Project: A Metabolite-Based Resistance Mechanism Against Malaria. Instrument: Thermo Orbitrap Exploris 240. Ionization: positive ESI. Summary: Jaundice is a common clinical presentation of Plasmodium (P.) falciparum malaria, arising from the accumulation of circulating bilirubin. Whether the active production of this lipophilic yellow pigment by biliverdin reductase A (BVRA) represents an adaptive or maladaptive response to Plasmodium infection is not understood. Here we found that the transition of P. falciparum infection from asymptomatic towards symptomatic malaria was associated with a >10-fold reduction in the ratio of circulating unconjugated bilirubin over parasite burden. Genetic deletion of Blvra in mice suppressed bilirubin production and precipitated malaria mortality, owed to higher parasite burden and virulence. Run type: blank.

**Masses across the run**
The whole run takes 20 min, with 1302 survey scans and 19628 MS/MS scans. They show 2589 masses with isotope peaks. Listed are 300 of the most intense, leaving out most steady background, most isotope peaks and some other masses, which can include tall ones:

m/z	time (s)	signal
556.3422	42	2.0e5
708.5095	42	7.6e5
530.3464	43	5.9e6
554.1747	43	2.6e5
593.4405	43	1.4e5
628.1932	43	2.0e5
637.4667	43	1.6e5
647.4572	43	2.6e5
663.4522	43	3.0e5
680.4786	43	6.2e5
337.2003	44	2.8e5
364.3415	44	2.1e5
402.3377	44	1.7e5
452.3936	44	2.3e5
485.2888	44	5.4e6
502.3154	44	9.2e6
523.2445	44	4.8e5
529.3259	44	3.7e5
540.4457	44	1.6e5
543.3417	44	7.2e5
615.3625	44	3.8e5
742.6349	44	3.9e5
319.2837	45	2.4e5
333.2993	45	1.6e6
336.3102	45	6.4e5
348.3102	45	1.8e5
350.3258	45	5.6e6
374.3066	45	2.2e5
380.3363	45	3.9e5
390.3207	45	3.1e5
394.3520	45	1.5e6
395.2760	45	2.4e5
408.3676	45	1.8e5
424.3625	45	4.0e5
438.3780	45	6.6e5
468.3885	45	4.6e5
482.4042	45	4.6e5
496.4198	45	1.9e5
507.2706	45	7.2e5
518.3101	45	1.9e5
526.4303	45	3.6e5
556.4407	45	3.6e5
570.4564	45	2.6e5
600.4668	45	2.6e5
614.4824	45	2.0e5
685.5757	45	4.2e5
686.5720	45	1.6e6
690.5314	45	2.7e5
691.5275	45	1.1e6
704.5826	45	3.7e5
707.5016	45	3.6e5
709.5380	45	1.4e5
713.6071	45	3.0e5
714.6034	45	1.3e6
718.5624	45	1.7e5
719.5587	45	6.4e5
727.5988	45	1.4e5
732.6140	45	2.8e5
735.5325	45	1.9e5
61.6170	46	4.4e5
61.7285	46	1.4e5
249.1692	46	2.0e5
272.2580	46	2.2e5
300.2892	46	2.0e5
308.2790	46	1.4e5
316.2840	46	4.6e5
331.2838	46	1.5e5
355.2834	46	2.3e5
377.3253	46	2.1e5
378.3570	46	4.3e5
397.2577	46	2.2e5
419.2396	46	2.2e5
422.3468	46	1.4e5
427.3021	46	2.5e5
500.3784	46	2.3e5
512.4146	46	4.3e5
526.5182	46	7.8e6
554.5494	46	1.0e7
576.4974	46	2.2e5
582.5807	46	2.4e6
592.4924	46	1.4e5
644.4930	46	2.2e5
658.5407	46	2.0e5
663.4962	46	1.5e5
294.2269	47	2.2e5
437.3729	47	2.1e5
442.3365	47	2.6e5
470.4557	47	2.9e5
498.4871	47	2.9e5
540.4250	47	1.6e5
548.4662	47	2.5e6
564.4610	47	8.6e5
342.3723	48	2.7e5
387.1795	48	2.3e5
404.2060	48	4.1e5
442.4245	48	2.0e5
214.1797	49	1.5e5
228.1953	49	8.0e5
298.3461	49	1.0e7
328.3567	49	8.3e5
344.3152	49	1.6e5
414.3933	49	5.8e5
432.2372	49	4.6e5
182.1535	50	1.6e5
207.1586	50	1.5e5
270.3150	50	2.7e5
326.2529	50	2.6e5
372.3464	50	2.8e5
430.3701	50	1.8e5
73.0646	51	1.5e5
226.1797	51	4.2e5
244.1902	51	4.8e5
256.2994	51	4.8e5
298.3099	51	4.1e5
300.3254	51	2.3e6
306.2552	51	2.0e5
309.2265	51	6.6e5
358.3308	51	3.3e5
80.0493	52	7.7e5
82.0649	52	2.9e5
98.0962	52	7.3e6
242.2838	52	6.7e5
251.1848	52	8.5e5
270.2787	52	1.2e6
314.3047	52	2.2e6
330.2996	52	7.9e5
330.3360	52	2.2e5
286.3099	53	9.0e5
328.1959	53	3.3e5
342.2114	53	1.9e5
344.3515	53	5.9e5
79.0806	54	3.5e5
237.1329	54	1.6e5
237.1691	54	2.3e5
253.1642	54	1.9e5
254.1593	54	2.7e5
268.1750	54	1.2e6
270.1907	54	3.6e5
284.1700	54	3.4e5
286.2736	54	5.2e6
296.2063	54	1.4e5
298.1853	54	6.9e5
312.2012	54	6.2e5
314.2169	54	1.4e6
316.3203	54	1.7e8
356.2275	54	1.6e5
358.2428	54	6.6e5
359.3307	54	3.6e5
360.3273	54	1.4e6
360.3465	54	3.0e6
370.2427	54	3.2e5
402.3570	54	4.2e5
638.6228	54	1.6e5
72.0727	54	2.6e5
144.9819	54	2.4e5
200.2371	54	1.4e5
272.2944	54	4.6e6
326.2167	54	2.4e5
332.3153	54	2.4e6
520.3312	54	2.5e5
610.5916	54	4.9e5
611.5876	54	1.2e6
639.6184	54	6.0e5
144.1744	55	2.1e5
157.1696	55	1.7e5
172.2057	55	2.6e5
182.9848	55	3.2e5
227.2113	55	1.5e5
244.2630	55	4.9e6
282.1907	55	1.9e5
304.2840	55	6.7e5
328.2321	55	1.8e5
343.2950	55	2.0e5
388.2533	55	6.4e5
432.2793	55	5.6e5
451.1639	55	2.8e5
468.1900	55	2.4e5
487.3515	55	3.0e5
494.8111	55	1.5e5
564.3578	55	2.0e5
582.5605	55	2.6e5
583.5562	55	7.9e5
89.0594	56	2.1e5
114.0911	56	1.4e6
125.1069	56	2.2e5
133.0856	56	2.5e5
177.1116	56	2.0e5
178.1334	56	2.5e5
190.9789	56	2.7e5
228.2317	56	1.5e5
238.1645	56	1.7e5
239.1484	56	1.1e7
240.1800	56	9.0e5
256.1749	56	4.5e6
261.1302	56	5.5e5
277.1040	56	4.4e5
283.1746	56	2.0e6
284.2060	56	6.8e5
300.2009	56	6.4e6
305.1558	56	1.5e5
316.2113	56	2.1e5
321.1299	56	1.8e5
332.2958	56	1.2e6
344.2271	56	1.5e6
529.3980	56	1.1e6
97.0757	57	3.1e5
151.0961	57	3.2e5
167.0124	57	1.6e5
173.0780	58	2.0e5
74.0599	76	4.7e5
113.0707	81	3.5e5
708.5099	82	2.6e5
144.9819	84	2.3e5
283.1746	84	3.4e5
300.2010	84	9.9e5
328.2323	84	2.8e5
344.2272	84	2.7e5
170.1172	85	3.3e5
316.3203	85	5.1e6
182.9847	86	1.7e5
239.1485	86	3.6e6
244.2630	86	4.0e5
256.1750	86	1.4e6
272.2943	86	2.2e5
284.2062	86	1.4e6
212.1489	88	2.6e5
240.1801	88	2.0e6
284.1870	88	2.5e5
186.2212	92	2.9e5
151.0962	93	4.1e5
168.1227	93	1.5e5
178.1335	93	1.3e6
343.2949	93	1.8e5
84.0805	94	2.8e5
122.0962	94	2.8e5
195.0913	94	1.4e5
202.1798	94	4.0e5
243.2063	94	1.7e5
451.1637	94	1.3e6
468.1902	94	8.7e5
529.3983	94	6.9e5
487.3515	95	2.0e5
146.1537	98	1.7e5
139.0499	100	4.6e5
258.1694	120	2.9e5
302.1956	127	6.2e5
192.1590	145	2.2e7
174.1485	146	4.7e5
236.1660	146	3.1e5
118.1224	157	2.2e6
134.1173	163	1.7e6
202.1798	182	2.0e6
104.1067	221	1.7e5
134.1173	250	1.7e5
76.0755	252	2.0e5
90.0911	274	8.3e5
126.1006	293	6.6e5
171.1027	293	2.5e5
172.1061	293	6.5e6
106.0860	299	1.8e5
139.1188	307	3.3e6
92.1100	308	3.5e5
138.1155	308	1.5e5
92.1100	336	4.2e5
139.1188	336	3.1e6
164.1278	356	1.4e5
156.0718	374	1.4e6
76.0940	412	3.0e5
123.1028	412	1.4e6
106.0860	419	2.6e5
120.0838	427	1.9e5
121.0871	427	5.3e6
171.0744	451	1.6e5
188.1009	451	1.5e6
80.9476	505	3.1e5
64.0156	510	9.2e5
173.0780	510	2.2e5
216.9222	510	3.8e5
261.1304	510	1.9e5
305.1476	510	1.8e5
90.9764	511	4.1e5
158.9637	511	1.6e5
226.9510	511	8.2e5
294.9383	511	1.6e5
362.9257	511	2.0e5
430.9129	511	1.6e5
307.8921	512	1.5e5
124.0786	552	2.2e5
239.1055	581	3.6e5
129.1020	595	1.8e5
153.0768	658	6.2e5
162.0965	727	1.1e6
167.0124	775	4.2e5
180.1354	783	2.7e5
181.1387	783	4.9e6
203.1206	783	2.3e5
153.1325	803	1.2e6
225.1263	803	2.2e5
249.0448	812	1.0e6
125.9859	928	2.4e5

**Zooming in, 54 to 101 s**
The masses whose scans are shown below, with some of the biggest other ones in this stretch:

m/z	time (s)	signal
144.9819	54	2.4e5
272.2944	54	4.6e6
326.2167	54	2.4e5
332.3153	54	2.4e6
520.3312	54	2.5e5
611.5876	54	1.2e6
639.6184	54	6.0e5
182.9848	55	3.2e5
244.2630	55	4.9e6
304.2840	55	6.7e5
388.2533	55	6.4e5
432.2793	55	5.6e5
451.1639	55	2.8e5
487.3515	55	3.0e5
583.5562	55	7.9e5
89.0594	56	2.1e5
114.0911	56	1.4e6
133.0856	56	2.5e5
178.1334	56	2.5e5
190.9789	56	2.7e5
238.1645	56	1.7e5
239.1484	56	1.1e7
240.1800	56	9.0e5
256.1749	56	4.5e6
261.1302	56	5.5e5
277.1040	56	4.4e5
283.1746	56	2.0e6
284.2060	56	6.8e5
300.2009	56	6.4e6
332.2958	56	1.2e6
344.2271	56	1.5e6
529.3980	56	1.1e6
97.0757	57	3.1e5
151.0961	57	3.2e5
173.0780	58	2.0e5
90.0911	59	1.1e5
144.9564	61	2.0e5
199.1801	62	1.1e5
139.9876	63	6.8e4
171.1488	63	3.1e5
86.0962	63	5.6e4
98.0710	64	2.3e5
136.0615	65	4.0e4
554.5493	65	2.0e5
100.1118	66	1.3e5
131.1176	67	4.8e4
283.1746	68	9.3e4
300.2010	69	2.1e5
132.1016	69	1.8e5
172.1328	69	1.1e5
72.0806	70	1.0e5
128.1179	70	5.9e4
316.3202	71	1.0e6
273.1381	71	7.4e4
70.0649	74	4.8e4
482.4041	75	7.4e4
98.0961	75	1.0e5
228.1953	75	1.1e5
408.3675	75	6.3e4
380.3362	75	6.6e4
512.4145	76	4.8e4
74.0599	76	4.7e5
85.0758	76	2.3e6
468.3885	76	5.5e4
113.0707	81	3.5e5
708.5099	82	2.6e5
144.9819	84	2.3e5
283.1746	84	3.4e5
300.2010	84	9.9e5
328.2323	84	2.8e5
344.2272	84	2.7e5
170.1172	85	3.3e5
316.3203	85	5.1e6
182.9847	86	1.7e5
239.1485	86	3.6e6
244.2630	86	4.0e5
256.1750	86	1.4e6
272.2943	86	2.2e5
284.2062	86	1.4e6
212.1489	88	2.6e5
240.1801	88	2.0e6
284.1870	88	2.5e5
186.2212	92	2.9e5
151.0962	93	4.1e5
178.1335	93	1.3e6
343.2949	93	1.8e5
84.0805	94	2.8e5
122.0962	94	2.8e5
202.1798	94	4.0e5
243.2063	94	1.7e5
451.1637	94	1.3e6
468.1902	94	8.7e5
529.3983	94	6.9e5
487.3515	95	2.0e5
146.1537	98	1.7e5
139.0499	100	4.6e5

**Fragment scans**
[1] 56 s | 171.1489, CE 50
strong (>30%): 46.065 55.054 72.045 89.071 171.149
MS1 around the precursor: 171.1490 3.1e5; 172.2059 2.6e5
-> 3-Cyclohexyl-1,1-dimethylurea, CN(C)C(=O)NC1CCCCC1; C9H18N2O, [M+H]+. No standard was run. Likely class: Organic carbonic acids and derivatives.
Peak assignments:
  171.149 = precursor
  89.071 = C3H9N2O+ (C6H10 lost)
  72.045 = C3H6NO+ (C6H13N lost)
  55.054 = C4H7+ (C5H12N2O lost)
  46.065 = C2H8N+ (C7H11NO lost)
Candidates for C9H18N2O [M+H]+, with the chance of each:
  3-Cyclohexyl-1,1-dimethylurea, CN(C)C(=O)NC1CCCCC1: 0.92
  none of these: 0.08

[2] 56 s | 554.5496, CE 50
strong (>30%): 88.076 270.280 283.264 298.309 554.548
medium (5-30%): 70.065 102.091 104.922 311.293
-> The ion is C35H72NO3+.
Peak assignments:
  554.548 = precursor
  311.293 = C20H39O2+
  298.309 = C19H40NO+
  283.264 = C18H35O2+

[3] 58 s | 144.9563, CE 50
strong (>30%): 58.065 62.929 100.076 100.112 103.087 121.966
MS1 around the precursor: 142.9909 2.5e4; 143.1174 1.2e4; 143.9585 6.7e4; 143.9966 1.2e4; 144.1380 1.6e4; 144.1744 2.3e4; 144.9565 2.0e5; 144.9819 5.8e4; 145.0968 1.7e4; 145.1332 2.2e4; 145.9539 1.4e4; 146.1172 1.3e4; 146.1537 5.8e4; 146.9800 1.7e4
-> Likely inorganic or metal-containing ion.

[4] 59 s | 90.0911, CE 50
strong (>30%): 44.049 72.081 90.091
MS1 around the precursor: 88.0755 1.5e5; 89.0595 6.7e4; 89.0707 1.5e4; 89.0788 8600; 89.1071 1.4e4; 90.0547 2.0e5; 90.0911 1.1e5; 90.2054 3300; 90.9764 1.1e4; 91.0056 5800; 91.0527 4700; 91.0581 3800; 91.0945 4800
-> Ion C4H12NO+, likely [M+H]+ of C4H11NO; structure open. Likely class: Organonitrogen compounds.
Peak assignments:
  90.091 = precursor
  72.081 = C4H10N+ (H2O lost)
  44.049 = C2H6N+ (C2H6O lost)
Candidates for C4H11NO [M+H]+, with the chance of each:
  2-(ethylamino)ethanol, CCNCCO: 0.27
  Dimethylethanolamine, CN(C)CCO: 0.25
  3-(methylamino)propan-1-ol, CNCCCO: 0.05
  none of these: 0.43

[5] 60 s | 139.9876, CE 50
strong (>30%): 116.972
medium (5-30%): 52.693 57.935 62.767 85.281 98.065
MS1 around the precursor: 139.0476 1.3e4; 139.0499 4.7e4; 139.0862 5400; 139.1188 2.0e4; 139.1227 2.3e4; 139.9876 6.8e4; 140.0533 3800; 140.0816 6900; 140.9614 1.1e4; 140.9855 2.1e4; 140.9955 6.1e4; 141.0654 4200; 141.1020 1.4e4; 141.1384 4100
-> Likely inorganic or metal-containing ion. A better scan would help confirm this.

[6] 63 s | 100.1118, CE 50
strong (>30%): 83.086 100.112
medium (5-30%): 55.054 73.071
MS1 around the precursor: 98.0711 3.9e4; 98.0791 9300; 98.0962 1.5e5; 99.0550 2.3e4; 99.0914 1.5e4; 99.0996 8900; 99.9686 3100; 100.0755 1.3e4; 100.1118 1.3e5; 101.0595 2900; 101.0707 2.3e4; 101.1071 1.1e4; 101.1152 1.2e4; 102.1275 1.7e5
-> The ion is C6H14N+.
Peak assignments:
  100.112 = precursor
  83.086 = C6H11+ (NH3 lost)
  55.054 = C4H7+ (C2H7N lost)

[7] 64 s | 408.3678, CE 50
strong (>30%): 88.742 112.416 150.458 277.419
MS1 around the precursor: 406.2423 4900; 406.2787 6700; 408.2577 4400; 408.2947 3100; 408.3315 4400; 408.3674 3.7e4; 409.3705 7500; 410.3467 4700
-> The ion is C22H50NO5+. A better scan would help confirm this. Much of the strong signal is not assigned to this ion.

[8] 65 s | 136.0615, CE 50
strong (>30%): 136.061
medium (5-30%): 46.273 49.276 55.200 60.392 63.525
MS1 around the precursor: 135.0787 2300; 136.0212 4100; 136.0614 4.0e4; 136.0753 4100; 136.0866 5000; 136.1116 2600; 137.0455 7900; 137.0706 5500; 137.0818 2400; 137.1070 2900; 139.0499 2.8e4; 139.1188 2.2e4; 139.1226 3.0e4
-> The ion is C5H6N5+. A better scan would help confirm this.

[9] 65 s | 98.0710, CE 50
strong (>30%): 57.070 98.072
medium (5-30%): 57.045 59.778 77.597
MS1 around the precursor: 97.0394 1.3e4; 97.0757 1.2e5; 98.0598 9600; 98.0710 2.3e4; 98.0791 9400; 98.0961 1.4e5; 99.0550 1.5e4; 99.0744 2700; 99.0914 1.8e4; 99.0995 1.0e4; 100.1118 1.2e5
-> The ion is C4H8N3+. A better scan would help confirm this. Much of the strong signal is not assigned to this ion. The spectrum may be mixed.

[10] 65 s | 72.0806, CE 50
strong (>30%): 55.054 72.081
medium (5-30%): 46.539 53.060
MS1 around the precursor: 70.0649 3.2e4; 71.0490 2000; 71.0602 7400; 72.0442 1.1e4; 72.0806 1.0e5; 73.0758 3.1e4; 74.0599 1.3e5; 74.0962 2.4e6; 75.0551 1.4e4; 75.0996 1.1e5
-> The ion is C4H10N+. A better scan would help confirm this.

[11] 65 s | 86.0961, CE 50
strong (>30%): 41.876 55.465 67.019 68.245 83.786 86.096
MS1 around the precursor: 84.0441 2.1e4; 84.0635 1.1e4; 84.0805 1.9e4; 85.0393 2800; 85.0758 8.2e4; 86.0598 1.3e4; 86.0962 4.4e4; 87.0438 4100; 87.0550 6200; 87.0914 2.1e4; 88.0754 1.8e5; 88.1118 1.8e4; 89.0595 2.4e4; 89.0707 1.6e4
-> The ion is C5H12N+. A better scan would help confirm this. Much of the strong signal is not assigned to this ion.

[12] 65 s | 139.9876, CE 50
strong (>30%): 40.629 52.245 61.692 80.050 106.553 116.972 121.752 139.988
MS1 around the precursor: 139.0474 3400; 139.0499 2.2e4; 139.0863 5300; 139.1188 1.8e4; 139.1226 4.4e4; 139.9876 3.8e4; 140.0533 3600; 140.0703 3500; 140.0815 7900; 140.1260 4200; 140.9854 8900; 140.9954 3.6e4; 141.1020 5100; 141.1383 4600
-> Likely inorganic or metal-containing ion. A better scan would help confirm this.

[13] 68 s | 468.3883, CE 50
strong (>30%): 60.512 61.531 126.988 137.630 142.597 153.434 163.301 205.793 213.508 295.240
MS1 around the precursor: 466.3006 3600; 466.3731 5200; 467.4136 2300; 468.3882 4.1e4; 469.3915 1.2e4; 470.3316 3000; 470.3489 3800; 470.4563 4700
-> Tentative composition C24H54NO7+. A better scan would help confirm this. Much of the strong signal is not assigned to this ion.

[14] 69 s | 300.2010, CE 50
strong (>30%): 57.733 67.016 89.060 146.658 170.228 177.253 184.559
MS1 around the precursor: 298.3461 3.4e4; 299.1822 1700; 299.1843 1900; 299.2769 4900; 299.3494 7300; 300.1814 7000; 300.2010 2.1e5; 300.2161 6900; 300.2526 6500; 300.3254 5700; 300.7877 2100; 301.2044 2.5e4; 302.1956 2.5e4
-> The ion is C12H30NO7+. A better scan would help confirm this. Much of the strong signal is not assigned to this ion.

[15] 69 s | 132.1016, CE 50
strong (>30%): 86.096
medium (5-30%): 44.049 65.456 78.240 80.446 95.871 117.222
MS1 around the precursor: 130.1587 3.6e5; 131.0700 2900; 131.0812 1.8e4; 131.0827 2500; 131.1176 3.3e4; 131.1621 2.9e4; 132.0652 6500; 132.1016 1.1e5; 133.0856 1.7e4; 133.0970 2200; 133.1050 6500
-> Ion C6H14NO2+, likely [M+H]+ of C6H13NO2; structure open. Likely class: Carboxylic acids and derivatives.
Peak assignments:
  86.096 = C5H12N+ (CH2O2 lost)
  44.049 = C2H6N+ (C4H8O2 lost)
Candidates for C6H13NO2 [M+H]+, with the chance of each:
  Isoleucine, CCC(C)C(N)C(=O)O: 0.26
  Leucine, CC(C)CC(N)C(=O)O: 0.04
  none of these: 0.70

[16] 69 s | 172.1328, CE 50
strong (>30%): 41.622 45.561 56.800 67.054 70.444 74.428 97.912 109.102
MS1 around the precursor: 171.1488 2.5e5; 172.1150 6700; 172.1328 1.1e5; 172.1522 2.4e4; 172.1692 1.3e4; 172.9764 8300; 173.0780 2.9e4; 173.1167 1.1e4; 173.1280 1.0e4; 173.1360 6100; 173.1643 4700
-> The ion is C9H18NO2+. Much of the strong signal is not assigned to this ion.

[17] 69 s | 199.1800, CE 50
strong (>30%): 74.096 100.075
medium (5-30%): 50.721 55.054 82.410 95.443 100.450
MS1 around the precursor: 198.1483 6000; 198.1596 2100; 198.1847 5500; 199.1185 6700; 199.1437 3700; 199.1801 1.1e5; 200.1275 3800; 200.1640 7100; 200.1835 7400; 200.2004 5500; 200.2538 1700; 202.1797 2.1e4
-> Ion C11H23N2O+, likely [M+H]+ of C11H22N2O; structure open. Likely class: Organic carbonic acids and derivatives.
Peak assignments:
  100.075 = C5H10NO+ (C6H13N lost)
  74.096 = C4H12N+ (C7H11NO lost)
  55.054 = C4H7+ (C7H16N2O lost)
Candidates for C11H22N2O [M+H]+, with the chance of each:
  3-cyclohexyl-1,1-diethylurea, CCN(CC)C(=O)NC1CCCCC1: 0.20
  none of these: 0.80

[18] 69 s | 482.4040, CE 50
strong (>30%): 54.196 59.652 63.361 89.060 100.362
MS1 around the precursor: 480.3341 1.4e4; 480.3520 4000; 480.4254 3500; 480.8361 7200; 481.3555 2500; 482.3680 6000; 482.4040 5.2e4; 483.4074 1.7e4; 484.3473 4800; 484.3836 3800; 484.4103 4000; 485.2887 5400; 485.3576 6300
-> Tentative composition C25H56NO7+. A better scan would help confirm this. Much of the strong signal is not assigned to this ion.

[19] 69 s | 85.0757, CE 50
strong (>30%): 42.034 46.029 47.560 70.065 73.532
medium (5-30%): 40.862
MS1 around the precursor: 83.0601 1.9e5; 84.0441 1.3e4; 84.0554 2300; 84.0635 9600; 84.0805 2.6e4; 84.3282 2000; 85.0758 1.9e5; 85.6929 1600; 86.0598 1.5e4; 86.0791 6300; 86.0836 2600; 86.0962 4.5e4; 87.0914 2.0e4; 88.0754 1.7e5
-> The ion is C4H9N2+.

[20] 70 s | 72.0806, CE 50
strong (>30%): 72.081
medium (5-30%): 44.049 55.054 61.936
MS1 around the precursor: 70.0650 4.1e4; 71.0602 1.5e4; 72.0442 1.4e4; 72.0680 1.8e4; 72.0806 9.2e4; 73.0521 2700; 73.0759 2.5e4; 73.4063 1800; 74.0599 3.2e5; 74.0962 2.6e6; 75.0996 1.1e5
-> Ion C4H10N+, likely [M+H]+ of C4H9N; structure open.
Peak assignments:
  72.081 = precursor
  55.054 = C4H7+ (NH3 lost)
  44.049 = C2H6N+ (C2H4 lost)
Candidates for C4H9N [M+H]+, with the chance of each:
  Pyrrolidine, C1CCNC1: 0.13
  none of these: 0.87

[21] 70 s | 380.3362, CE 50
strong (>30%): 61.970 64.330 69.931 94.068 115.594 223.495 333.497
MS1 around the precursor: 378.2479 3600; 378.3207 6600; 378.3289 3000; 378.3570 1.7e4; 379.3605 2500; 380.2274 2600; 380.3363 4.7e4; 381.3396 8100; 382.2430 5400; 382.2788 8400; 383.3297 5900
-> Tentative composition C20H46NO5+. This ion alone may not settle the call. Much of the strong signal is not assigned to this ion.

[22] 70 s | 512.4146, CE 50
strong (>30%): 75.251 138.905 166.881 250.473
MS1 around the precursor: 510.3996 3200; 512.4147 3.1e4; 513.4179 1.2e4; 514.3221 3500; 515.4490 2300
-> Tentative composition C26H58NO8+. A better scan would help confirm this. Much of the strong signal is not assigned to this ion.

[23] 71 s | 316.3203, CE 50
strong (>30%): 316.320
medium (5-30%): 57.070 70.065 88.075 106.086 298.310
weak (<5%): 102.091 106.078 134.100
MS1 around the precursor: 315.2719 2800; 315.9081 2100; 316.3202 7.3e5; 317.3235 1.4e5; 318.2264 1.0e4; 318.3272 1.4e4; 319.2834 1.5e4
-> The ion is C19H42NO2+.
Peak assignments:
  316.320 = precursor
  298.310 = C19H40NO+ (H2O lost)
  57.070 = C4H9+

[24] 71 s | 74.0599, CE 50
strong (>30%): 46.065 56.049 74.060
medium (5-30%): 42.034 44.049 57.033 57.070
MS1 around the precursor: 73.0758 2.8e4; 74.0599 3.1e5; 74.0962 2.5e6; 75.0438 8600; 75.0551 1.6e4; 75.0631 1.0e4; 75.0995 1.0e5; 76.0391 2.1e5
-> Ion C3H8NO+, likely [M+H]+ of C3H7NO; structure open. The spectrum may be mixed.
Peak assignments:
  74.060 = precursor
  57.033 = C3H5O+ (NH3 lost)
  56.049 = C3H6N+ (H2O lost)
  46.065 = C2H8N+ (CO lost)
  44.049 = C2H6N+ (CH2O lost)
  42.034 = C2H4N+ (CH4O lost)
Candidates for C3H7NO [M+H]+, with the chance of each:
  Dimethylformamide, CN(C)C=O: 0.49
  N-Methylacetamide, CNC(C)=O: 0.11
  none of these: 0.40

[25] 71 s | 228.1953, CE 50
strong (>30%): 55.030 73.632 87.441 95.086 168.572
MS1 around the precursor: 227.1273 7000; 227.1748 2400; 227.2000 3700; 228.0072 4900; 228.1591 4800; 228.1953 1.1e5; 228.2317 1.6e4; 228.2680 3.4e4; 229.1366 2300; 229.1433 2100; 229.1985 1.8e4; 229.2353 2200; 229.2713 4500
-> The ion is C13H26NO2+. A better scan would help confirm this. Much of the strong signal is not assigned to this ion.

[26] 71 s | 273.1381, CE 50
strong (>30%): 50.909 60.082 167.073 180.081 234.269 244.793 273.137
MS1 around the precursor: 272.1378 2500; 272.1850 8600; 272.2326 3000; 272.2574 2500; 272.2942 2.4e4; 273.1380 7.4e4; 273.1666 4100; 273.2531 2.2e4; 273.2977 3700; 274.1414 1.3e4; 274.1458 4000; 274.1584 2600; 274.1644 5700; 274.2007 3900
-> Tentative composition C19H17N2+. A better scan would help confirm this.
Peak assignments:
  273.137 = precursor
  180.081 = C13H10N+ (C6H7N lost)
  167.073 = C12H9N+•
Candidates for C19H16N2 [M+H]+, with the chance of each:
  N,N'-diphenylbenzenecarboximidamide, c1ccc(N=C(Nc2ccccc2)c2ccccc2)cc1: 0.20
  none of these: 0.80

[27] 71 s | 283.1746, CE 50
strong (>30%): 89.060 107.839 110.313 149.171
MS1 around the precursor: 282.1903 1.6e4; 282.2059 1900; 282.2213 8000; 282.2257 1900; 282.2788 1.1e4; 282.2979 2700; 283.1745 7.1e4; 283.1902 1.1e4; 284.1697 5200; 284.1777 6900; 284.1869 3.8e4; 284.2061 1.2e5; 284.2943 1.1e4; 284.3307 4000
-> The ion is C12H27O7+. A better scan would help confirm this.

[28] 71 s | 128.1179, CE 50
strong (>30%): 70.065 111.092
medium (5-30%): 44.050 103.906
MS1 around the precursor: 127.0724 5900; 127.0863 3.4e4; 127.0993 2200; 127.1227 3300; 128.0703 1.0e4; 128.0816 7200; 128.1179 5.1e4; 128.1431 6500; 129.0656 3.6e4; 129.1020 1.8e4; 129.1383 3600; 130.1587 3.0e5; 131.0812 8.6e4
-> The ion is C6H14N3+.
Peak assignments:
  111.092 = C6H11N2+ (NH3 lost)
  70.065 = C4H8N+ (C2H6N2 lost)
  44.050 = C2H6N+ (C4H8N2 lost)

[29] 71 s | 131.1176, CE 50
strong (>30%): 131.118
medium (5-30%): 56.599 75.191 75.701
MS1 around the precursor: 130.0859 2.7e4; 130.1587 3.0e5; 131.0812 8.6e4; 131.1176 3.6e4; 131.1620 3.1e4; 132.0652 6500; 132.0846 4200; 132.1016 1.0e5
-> The ion is C6H15N2O+. A better scan would help confirm this. The spectrum may be mixed.

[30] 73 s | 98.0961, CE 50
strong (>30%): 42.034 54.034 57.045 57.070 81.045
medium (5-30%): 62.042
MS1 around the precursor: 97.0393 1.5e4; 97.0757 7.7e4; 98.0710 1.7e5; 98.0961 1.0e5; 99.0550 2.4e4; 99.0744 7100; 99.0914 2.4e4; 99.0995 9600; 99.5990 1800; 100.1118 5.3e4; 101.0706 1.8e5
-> The ion is C6H12N+. A better scan would help confirm this. The spectrum may be mixed.

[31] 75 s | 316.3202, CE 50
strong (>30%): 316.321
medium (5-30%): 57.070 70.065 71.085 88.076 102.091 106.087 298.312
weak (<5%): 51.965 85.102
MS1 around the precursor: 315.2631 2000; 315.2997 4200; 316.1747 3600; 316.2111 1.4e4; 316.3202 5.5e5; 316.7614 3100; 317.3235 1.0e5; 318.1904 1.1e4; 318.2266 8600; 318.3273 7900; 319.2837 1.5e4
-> The ion is C19H42NO2+.
Peak assignments:
  316.321 = precursor
  85.102 = C6H13+
  71.085 = C5H11+
  57.070 = C4H9+

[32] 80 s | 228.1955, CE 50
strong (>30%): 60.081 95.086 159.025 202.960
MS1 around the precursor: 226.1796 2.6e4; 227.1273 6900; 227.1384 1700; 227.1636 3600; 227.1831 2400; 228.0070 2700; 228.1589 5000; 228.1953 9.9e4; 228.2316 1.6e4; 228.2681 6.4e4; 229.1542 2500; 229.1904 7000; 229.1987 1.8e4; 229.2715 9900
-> The ion is C13H26NO2+.
Peak assignments:
  95.086 = C7H11+ (C6H15NO2 lost)
  60.081 = C3H10N+ (C10H16O2 lost)

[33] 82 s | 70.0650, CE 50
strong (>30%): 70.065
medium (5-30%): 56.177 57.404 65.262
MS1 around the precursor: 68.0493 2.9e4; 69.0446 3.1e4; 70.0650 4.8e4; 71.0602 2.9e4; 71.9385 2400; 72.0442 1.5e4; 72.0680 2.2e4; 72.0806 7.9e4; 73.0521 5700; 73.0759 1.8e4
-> The ion is C4H8N+. This ion alone may not settle the call.

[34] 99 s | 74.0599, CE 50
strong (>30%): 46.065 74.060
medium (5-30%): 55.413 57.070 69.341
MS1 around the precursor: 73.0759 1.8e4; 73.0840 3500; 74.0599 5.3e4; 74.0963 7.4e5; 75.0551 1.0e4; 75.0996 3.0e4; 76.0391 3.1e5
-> Ion C3H8NO+, likely [M+H]+ of C3H7NO; structure open. The spectrum may be mixed.
Peak assignments:
  74.060 = precursor
  46.065 = C2H8N+ (CO lost)
Candidates for C3H7NO [M+H]+, with the chance of each:
  Dimethylformamide, CN(C)C=O: 0.49
  N-Methylacetamide, CNC(C)=O: 0.11
  none of these: 0.40

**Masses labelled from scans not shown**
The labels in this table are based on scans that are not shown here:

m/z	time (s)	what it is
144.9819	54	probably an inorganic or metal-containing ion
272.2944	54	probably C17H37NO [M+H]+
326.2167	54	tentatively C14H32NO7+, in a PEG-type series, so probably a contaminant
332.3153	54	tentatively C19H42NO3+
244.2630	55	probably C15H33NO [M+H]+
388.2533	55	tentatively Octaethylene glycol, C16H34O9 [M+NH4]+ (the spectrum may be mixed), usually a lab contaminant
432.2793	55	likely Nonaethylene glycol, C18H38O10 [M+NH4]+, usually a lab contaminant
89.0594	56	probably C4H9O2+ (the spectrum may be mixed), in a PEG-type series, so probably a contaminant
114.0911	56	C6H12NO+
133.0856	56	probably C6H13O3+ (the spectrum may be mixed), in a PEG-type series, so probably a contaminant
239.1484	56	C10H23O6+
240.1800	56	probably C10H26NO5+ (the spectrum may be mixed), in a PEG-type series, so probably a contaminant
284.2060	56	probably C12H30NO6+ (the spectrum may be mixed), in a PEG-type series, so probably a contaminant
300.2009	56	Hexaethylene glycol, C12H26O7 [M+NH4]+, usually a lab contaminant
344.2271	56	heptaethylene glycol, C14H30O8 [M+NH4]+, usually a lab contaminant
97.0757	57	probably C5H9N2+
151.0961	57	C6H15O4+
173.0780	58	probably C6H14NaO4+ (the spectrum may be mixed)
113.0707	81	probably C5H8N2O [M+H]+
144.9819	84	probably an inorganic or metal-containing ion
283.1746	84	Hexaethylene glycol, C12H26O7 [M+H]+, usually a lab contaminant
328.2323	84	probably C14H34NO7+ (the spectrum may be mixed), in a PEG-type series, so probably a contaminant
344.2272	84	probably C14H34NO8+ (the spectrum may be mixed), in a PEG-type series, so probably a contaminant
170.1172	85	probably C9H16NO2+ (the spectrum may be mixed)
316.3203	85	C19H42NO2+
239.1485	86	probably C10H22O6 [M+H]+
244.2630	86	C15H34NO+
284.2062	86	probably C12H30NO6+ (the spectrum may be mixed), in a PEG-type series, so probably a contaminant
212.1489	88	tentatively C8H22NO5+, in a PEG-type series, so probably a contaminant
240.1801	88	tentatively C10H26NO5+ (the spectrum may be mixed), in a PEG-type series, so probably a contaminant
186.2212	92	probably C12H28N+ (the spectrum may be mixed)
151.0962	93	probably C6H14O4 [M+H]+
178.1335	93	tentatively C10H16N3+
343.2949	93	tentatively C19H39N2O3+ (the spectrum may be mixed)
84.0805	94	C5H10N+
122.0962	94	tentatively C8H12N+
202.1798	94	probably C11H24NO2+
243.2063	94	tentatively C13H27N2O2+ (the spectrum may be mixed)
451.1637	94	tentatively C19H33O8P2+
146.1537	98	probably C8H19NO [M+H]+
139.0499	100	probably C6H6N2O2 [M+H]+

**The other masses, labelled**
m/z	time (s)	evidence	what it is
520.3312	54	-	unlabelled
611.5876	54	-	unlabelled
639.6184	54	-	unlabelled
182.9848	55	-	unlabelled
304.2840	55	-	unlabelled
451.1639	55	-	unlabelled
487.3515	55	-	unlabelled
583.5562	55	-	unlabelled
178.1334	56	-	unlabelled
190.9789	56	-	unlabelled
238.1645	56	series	likely an ethoxylated polymer, in a series with steps of C2H4O
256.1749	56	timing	probably [M+NH4]+ of the molecule that gives 239.1484 (C10H22O6)
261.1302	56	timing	probably [M+Na]+ of the molecule that gives 239.1484 (C10H22O6)
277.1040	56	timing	probably [M+K]+ of the molecule that gives 239.1484 (C10H22O6)
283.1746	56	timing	probably [M+H]+ of the molecule that gives 300.2009 (Hexaethylene glycol), usually a lab contaminant
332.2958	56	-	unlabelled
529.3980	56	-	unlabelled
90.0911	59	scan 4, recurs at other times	probably C4H11NO [M+H]+ (perhaps background, or a peak's tail)
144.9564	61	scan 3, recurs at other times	probably an inorganic or metal-containing ion (perhaps background, or a peak's tail)
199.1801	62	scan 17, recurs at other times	probably C11H22N2O [M+H]+ (perhaps background, or a peak's tail)
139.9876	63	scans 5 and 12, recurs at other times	probably an inorganic or metal-containing ion (perhaps background, or a peak's tail)
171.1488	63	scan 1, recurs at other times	3-Cyclohexyl-1,1-dimethylurea, C9H18N2O [M+H]+ (perhaps background, or a peak's tail)
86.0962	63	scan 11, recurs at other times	probably C5H12N+ (the spectrum may be mixed) (perhaps background, or a peak's tail)
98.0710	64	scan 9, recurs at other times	probably C4H8N3+ (the spectrum may be mixed) (perhaps background, or a peak's tail)
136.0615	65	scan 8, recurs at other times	probably C5H6N5+ (perhaps background, or a peak's tail)
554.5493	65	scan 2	C35H72NO3+
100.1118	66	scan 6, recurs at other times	C6H14N+ (perhaps background, or a peak's tail)
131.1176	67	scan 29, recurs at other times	probably C6H15N2O+ (the spectrum may be mixed) (perhaps background, or a peak's tail)
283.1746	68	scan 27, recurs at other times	probably C12H27O7+ (perhaps background, or a peak's tail)
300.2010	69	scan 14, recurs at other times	probably C12H30NO7+ (the spectrum may be mixed) (perhaps background, or a peak's tail)
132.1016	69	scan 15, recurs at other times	probably C6H13NO2 [M+H]+ (perhaps background, or a peak's tail)
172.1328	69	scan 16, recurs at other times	probably C9H18NO2+ (the spectrum may be mixed) (perhaps background, or a peak's tail)
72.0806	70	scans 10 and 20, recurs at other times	probably C4H9N [M+H]+ (perhaps background, or a peak's tail)
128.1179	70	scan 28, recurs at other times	C6H14N3+ (perhaps background, or a peak's tail)
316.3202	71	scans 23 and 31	C19H42NO2+
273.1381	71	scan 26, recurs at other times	tentatively C19H17N2+ (perhaps background, or a peak's tail)
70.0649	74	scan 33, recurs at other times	probably C4H8N+ (perhaps background, or a peak's tail)
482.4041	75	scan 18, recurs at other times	tentatively C25H56NO7+ (the spectrum may be mixed) (perhaps background, or a peak's tail)
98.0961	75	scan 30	probably C6H12N+ (the spectrum may be mixed)
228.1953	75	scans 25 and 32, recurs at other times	probably C13H26NO2+ (the spectrum may be mixed) (perhaps background, or a peak's tail)
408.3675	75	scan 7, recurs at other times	probably C22H50NO5+ (the spectrum may be mixed) (perhaps background, or a peak's tail)
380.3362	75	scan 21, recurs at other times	tentatively C20H46NO5+ (the spectrum may be mixed) (perhaps background, or a peak's tail)
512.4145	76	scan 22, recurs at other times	tentatively C26H58NO8+ (the spectrum may be mixed) (perhaps background, or a peak's tail)
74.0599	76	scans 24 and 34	probably C3H7NO [M+H]+ (the spectrum may be mixed)
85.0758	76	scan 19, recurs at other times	probably C4H9N2+ (perhaps background, or a peak's tail)
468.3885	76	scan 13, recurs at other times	tentatively C24H54NO7+ (the spectrum may be mixed) (perhaps background, or a peak's tail)
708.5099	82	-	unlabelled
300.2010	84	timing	probably [M+NH4]+ of the molecule that gives 283.1746 (Hexaethylene glycol), usually a lab contaminant
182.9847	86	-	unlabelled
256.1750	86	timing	probably [M+NH4]+ of the molecule that gives 239.1485 (C10H22O6)
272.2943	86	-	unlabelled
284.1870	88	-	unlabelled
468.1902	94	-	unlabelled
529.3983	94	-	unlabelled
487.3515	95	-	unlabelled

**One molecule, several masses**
- At 56 s, 2 masses probably come from one molecule, Hexaethylene glycol (C12H26O7), usually a lab contaminant: 300.2009 [M+NH4]+ and 283.1746 [M+H]+.
- At 56 s, 4 masses probably come from one molecule, C10H22O6: 239.1484 [M+H]+, 261.1302 [M+Na]+, 256.1749 [M+NH4]+ and 277.1040 [M+K]+.
- At 84 s, 2 masses probably come from one molecule, Hexaethylene glycol (C12H26O7), usually a lab contaminant: 283.1746 [M+H]+ and 300.2010 [M+NH4]+.
- At 86 s, 2 masses probably come from one molecule, C10H22O6: 239.1485 [M+H]+ and 256.1750 [M+NH4]+.